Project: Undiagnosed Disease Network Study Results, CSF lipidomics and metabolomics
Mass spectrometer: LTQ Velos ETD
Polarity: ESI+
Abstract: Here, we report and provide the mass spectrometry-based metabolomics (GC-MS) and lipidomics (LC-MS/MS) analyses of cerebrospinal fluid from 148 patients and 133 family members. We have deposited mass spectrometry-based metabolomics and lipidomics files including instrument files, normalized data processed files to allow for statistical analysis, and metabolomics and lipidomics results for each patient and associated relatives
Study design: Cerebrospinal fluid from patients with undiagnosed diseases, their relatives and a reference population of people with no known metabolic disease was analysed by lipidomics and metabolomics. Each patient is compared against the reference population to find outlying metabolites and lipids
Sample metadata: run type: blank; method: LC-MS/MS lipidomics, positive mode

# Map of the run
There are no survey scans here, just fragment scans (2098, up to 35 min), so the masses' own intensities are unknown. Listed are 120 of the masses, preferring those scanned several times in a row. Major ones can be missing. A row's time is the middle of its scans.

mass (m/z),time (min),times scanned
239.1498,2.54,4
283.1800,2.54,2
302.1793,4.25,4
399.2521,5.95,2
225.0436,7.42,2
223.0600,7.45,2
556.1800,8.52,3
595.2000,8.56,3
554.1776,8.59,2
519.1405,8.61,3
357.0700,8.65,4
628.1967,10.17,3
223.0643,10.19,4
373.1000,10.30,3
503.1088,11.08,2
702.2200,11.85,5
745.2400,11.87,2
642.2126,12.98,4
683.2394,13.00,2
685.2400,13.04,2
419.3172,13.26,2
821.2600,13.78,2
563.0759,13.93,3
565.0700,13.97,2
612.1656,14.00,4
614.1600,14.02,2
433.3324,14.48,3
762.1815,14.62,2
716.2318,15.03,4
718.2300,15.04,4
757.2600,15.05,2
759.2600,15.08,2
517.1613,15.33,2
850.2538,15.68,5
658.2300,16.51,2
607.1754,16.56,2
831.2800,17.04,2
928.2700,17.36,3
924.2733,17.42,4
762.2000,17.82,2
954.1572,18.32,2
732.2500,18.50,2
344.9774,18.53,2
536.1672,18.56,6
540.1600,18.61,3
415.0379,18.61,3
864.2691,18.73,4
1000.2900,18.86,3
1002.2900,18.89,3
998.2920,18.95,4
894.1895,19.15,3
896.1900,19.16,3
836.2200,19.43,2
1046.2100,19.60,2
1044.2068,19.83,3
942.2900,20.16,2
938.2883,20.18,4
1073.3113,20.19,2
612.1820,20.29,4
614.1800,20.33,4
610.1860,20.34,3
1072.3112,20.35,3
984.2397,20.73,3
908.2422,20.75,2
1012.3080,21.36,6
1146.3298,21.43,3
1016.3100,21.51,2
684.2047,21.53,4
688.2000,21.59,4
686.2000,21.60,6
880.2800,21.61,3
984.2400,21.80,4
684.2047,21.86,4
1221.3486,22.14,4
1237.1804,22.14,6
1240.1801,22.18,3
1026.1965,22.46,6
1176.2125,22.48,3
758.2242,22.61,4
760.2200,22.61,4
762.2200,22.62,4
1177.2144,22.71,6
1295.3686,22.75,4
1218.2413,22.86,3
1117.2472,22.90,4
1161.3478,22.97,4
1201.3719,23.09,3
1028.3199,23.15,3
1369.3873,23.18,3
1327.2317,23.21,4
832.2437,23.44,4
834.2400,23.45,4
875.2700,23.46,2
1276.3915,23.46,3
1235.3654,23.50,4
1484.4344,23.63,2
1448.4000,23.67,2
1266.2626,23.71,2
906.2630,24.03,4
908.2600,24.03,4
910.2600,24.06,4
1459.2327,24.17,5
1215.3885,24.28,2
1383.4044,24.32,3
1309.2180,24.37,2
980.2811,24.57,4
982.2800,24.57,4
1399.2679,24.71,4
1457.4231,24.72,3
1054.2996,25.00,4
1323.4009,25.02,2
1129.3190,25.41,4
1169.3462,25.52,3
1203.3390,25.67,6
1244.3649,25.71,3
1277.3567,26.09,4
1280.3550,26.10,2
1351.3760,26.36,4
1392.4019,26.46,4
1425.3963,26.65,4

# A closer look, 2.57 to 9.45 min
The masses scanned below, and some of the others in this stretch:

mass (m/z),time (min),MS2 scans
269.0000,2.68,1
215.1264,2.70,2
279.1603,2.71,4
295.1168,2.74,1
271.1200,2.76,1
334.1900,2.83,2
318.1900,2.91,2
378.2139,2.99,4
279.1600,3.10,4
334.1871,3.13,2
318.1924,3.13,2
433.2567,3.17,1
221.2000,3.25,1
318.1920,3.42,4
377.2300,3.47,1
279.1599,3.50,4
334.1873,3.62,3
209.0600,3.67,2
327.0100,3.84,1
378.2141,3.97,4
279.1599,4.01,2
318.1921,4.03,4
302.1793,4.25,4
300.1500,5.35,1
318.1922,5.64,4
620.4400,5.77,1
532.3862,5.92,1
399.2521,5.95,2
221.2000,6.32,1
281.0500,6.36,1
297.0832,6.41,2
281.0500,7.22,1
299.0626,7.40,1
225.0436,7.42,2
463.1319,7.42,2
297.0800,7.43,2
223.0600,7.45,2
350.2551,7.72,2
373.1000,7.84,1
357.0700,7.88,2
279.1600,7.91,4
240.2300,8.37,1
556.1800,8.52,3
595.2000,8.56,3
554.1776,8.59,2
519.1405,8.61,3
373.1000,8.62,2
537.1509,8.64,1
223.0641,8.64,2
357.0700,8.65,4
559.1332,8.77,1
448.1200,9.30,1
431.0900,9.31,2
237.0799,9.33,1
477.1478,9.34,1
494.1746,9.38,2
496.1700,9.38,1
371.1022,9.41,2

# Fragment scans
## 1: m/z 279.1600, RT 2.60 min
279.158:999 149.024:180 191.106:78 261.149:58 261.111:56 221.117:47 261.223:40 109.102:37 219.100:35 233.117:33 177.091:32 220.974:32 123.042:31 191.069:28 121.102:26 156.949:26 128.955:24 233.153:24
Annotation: Ion C16H23O4+, likely [M+H]+ of C16H22O4; structure open. This scan alone may not settle the call. Confidence 0.75.
Peak assignments:
109.102 = C8H13+ loss of C8H10O4
121.102 = C9H13+ loss of C7H10O4
149.024 = C8H5O3+ loss of C8H18O
177.091 = C11H13O2+ loss of C5H10O2
191.069 = C11H11O3+ loss of C5H12O
191.106 = C12H15O2+ loss of C4H8O2
219.100 = C13H15O3+ loss of C3H8O
221.117 = C13H17O3+ loss of C3H6O
233.117 = C14H17O3+ loss of C2H6O
233.153 = C15H21O2+ loss of CH2O2
261.149 = C16H21O3+ loss of H2O
279.158 = C16H23O4+ (precursor)
Structure candidates for C16H22O4 [M+H]+, most likely first:
Dibutyl phthalate, CCCCOC(=O)c1ccccc1C(=O)OCCCC, p=0.11
bis(prop-1-ynyl) decanedioate, CC#COC(=O)CCCCCCCCC(=O)OC#CC, p=0.05
not listed, p=0.84

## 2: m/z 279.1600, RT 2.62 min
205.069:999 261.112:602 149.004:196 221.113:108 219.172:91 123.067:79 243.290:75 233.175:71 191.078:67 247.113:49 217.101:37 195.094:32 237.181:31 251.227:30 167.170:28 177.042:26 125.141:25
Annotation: Composition C16H23O4+; not identified further. This scan alone may not settle the call. Much of the strong signal is not assigned to this ion.

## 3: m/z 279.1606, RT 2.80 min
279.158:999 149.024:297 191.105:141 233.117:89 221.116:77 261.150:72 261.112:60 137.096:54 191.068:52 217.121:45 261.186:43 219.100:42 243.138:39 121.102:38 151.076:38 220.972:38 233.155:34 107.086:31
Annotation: Ion C16H23O4+, likely [M+H]+ of C16H22O4; structure open. Confidence 0.85.
Peak assignments:
107.086 = C8H11+ loss of C8H12O4
121.102 = C9H13+ loss of C7H10O4
137.096 = C9H13O+ loss of C7H10O3
149.024 = C8H5O3+ loss of C8H18O
151.076 = C9H11O2+ loss of C7H12O2
217.121 = C14H17O2+ loss of C2H6O2
219.100 = C13H15O3+ loss of C3H8O
233.117 = C14H17O3+ loss of C2H6O
233.155 = C15H21O2+ loss of CH2O2
243.138 = C16H19O2+ loss of 2 H2O
261.150 = C16H21O3+ loss of H2O
279.158 = C16H23O4+ (precursor)
Structure candidates for C16H22O4 [M+H]+, most likely first:
Dibutyl phthalate, CCCCOC(=O)c1ccccc1C(=O)OCCCC, p=0.16
Octyl hydrogen phthalate, CCCCCCCCOC(=O)c1ccccc1C(=O)O, p=0.05
1,3-Benzodioxole-5-nonanoic acid, O=C(O)CCCCCCCCc1ccc2c(c1)OCO2, p=0.03
Diisobutyl phthalate, CC(C)COC(=O)c1ccccc1C(=O)OCC(C)C, p=0.03
not listed, p=0.73

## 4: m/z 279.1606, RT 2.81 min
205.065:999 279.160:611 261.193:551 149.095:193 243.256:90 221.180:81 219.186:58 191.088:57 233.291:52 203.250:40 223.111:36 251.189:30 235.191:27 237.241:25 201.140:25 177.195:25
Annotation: Composition C16H23O4+; not identified further. This scan alone may not settle the call. Much of the strong signal is not assigned to this ion.

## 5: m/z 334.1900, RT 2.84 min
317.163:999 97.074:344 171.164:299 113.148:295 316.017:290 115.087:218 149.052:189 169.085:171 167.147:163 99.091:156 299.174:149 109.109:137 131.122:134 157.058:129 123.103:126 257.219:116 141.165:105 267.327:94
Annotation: Mass differences fit NH3 to 317.163. Small ions: 141.165 C10H21+, 115.087 C5H11N2O+, 99.091 C5H11N2+.

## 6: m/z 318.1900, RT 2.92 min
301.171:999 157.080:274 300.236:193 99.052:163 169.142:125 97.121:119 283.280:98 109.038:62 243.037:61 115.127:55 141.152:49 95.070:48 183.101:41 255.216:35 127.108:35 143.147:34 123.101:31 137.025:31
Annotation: Composition C15H28NO6+; not identified further. This scan alone may not settle the call. Much of the strong signal is not assigned to this ion.

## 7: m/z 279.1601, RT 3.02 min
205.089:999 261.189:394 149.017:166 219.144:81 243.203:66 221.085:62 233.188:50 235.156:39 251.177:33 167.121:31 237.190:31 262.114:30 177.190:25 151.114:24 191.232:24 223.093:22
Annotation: Tentative composition C16H23O4+. This scan alone may not settle the call. Much of the strong signal is not assigned to this ion.

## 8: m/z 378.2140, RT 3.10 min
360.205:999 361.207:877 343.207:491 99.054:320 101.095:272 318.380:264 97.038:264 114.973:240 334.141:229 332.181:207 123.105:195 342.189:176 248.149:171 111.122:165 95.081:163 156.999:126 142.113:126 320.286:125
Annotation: Mass differences fit H2O to 360.205.

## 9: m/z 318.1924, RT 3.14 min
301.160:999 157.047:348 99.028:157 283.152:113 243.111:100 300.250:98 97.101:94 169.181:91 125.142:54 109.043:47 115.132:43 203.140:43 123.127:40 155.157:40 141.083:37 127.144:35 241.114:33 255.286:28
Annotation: Composition C15H28NO6+; not identified further. This scan alone may not settle the call. Much of the strong signal is not assigned to this ion.

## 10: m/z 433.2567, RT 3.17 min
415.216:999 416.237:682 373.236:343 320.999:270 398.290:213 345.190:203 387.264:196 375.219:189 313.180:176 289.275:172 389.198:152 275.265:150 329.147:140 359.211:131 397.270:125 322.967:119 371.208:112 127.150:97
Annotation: Mass differences fit C2H4O2 to 373.236. Small ions: 127.150 C9H19+.

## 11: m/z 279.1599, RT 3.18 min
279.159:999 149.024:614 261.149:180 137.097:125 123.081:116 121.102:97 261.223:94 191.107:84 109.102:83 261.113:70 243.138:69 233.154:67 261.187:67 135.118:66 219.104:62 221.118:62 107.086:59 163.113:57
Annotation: Ion C16H23O4+, likely [M+H]+ of C16H22O4; structure open. Confidence 1.00.
Peak assignments:
107.086 = C8H11+ loss of C8H12O4
109.102 = C8H13+ loss of C8H10O4
121.102 = C9H13+ loss of C7H10O4
123.081 = C8H11O+ loss of C8H12O3
135.118 = C10H15+ loss of C6H8O4
137.097 = C9H13O+ loss of C7H10O3
149.024 = C8H5O3+ loss of C8H18O
163.113 = C11H15O+ loss of C5H8O3
191.107 = C12H15O2+ loss of C4H8O2
221.118 = C13H17O3+ loss of C3H6O
233.154 = C15H21O2+ loss of CH2O2
243.138 = C16H19O2+ loss of 2 H2O
261.149 = C16H21O3+ loss of H2O
279.159 = C16H23O4+ (precursor)
Structure candidates for C16H22O4 [M+H]+, most likely first:
Octyl hydrogen phthalate, CCCCCCCCOC(=O)c1ccccc1C(=O)O, p=0.12
Dibutyl phthalate, CCCCOC(=O)c1ccccc1C(=O)OCCCC, p=0.05
not listed, p=0.83

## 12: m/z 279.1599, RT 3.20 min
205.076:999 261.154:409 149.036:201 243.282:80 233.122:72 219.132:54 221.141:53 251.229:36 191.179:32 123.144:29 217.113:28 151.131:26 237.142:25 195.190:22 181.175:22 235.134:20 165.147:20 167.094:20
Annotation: Composition C16H23O4+; not identified further. This scan alone may not settle the call. Much of the strong signal is not assigned to this ion.

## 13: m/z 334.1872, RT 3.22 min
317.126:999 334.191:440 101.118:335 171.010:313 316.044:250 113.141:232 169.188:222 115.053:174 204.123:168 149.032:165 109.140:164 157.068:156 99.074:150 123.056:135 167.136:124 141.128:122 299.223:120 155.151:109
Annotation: Tentative composition C15H28NO7+. This scan alone may not settle the call. Much of the strong signal is not assigned to this ion.

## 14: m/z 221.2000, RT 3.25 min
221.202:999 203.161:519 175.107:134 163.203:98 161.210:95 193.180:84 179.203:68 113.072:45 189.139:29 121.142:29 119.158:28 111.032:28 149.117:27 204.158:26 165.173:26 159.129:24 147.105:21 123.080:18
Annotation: No confident match or formula.

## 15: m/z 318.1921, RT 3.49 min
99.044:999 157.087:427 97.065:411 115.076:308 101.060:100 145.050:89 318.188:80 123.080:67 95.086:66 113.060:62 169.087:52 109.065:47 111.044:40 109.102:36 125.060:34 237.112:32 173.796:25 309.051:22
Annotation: Ion C15H28NO6+, likely [M+NH4]+ of C15H24O6; structure open. This scan alone may not settle the call. Confidence 0.85.
Peak assignments:
95.086 = C7H11+
97.065 = C6H9O+
99.044 = C5H7O2+
101.060 = C5H9O2+
109.065 = C7H9O+
111.044 = C6H7O2+
113.060 = C6H9O2+
115.076 = C6H11O2+
123.080 = C8H11O+ loss of C7H17NO5
145.050 = C6H9O4+ loss of C9H19NO2
157.087 = C8H13O3+ loss of C7H15NO3
169.087 = C9H13O3+ loss of C6H15NO3
318.188 = C15H28NO6+ (precursor)

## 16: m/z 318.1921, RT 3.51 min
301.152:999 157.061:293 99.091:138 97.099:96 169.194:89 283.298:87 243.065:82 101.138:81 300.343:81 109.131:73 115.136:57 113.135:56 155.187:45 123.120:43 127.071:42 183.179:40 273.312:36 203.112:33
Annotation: Composition C15H28NO6+; not identified further. This scan alone may not settle the call.

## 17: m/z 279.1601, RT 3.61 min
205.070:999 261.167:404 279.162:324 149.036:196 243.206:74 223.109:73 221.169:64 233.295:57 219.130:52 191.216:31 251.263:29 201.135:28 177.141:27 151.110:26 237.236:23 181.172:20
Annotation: Composition C16H23O4+; not identified further. This scan alone may not settle the call. Much of the strong signal is not assigned to this ion.

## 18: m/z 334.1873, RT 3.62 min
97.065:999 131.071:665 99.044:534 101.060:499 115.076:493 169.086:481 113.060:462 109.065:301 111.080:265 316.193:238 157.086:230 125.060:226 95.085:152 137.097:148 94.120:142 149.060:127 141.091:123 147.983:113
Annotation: Tentative composition C15H28NO7+. This scan alone may not settle the call. Confidence 0.86.
Peak assignments:
95.085 = C7H11+
97.065 = C6H9O+
99.044 = C5H7O2+
101.060 = C5H9O2+
109.065 = C7H9O+
111.080 = C7H11O+
113.060 = C6H9O2+
115.076 = C6H11O2+
125.060 = C7H9O2+
131.071 = C6H11O3+
137.097 = C9H13O+ loss of C6H15NO6
141.091 = C8H13O2+ loss of C7H15NO5
149.060 = C9H9O2+
157.086 = C8H13O3+ loss of C7H15NO4
169.086 = C9H13O3+ loss of C6H15NO4

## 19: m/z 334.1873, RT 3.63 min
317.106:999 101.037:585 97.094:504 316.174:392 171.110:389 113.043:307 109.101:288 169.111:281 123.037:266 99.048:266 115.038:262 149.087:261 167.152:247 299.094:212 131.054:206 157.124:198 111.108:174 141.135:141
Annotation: Not annotated.

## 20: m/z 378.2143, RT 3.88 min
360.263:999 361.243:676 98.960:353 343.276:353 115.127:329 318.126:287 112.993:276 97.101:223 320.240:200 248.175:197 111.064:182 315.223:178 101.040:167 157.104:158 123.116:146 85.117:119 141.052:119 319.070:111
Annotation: Small ions: 101.040 C8H5+, 97.101 C7H13+.

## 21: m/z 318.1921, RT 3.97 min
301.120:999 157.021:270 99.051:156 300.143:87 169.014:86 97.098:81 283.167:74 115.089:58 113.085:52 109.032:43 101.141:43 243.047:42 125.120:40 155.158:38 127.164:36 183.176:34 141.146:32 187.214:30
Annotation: Composition C15H28NO6+; not identified further. This scan alone may not settle the call. Much of the strong signal is not assigned to this ion.

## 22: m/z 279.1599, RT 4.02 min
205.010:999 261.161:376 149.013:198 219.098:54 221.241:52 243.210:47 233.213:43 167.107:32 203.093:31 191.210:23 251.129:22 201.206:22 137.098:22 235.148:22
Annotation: Composition C16H23O4+; not identified further. This scan alone may not settle the call. Much of the strong signal is not assigned to this ion.

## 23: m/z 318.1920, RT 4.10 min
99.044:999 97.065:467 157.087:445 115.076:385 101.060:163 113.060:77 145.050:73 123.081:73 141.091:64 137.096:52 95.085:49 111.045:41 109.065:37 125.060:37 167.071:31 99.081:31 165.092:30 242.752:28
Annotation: Ion C15H28NO6+, likely [M+NH4]+ of C15H24O6; structure open. Confidence 0.87.
Peak assignments:
95.085 = C7H11+
97.065 = C6H9O+
99.044 = C5H7O2+
101.060 = C5H9O2+
111.045 = C6H7O2+
113.060 = C6H9O2+
115.076 = C6H11O2+
123.081 = C8H11O+ loss of C7H17NO5
137.096 = C9H13O+ loss of C6H15NO5
141.091 = C8H13O2+ loss of C7H15NO4
145.050 = C6H9O4+ loss of C9H19NO2
157.087 = C8H13O3+ loss of C7H15NO3
Structure candidates for C15H24O6 [M+NH4]+, most likely first:
CC=COC1C(C2COC(C)(C)O2)OC2OC(C)(C)OC21, p=0.11
not listed, p=0.89

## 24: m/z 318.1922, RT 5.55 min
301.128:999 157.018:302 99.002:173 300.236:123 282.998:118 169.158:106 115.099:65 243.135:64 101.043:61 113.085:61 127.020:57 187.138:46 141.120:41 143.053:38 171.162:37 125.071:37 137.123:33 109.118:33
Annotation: Composition C15H28NO6+; not identified further. This scan alone may not settle the call. Much of the strong signal is not assigned to this ion.

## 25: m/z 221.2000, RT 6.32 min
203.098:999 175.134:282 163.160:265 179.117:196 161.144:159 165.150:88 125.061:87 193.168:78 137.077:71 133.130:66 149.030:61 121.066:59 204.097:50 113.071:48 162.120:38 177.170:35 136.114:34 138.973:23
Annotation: Unassigned.

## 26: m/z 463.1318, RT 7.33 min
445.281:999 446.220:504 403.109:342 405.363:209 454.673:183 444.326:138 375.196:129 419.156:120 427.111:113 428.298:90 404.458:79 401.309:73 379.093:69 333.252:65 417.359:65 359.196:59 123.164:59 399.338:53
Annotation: Mass differences fit 2 H2O to 427.111, C2H4O2 to 403.109.

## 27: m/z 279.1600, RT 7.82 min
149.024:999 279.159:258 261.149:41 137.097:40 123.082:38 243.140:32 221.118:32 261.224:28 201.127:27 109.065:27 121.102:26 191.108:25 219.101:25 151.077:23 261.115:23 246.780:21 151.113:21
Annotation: Ion C16H23O4+, likely [M+H]+ of C16H22O4; structure open. Confidence 0.97.
Peak assignments:
149.024 = C8H5O3+ loss of C8H18O
261.149 = C16H21O3+ loss of H2O
279.159 = C16H23O4+ (precursor)

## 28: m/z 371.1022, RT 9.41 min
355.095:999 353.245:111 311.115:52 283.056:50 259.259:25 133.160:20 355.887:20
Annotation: Likely siloxane background ion. This scan alone may not settle the call. Confidence 0.93.

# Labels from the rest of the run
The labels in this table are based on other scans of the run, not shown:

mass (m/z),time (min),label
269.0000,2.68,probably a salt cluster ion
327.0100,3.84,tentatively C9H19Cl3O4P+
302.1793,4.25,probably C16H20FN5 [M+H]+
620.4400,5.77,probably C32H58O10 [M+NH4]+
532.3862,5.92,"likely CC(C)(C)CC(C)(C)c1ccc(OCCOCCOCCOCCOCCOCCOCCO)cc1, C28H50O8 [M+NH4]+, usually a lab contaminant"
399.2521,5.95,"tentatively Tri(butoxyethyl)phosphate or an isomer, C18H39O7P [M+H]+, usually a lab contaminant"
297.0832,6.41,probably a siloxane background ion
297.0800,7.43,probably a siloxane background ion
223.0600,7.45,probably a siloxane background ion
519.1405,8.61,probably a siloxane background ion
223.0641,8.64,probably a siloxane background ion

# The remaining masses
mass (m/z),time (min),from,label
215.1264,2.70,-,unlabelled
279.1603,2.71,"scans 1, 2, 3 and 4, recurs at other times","probably C16H22O4 [M+H]+ (perhaps background, or a peak's tail)"
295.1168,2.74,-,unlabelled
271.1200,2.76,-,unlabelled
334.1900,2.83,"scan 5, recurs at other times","unlabelled (perhaps background, or a peak's tail)"
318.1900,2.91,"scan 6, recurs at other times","probably C15H28NO6+ (the spectrum may be mixed) (perhaps background, or a peak's tail)"
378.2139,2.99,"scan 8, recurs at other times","unlabelled (perhaps background, or a peak's tail)"
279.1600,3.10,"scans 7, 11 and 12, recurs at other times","probably C16H22O4 [M+H]+ (perhaps background, or a peak's tail)"
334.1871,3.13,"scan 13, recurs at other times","tentatively C15H28NO7+ (the spectrum may be mixed) (perhaps background, or a peak's tail)"
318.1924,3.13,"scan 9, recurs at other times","probably C15H28NO6+ (the spectrum may be mixed) (perhaps background, or a peak's tail)"
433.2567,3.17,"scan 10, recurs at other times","unlabelled (perhaps background, or a peak's tail)"
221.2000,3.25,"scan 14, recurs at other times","unlabelled (perhaps background, or a peak's tail)"
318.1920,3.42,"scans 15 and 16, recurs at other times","probably C15H24O6 [M+NH4]+ (perhaps background, or a peak's tail)"
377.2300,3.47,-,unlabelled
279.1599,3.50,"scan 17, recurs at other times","probably C16H23O4+ (the spectrum may be mixed) (perhaps background, or a peak's tail)"
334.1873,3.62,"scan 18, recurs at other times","tentatively C15H28NO7+ (perhaps background, or a peak's tail)"
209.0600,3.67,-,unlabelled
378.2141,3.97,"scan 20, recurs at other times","unlabelled (perhaps background, or a peak's tail)"
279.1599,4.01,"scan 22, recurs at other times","probably C16H23O4+ (the spectrum may be mixed) (perhaps background, or a peak's tail)"
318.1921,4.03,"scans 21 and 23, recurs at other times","probably C15H24O6 [M+NH4]+ (perhaps background, or a peak's tail)"
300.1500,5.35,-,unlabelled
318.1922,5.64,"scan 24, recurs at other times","probably C15H28NO6+ (the spectrum may be mixed) (perhaps background, or a peak's tail)"
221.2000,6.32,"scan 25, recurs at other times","unlabelled (perhaps background, or a peak's tail)"
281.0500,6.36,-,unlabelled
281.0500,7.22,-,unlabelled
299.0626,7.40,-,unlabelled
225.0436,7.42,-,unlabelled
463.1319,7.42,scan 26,unlabelled
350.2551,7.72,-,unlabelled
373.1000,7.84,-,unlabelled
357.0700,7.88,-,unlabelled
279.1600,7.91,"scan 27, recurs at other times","probably C16H22O4 [M+H]+ (perhaps background, or a peak's tail)"
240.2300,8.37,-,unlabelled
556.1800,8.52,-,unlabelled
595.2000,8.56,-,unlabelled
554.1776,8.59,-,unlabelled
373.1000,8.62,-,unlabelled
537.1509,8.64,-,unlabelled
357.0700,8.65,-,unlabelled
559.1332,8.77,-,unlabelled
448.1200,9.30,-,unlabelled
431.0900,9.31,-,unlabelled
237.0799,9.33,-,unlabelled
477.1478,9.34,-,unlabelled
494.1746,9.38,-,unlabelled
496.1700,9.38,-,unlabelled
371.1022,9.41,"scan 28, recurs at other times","probably a siloxane background ion (perhaps background, or a peak's tail)"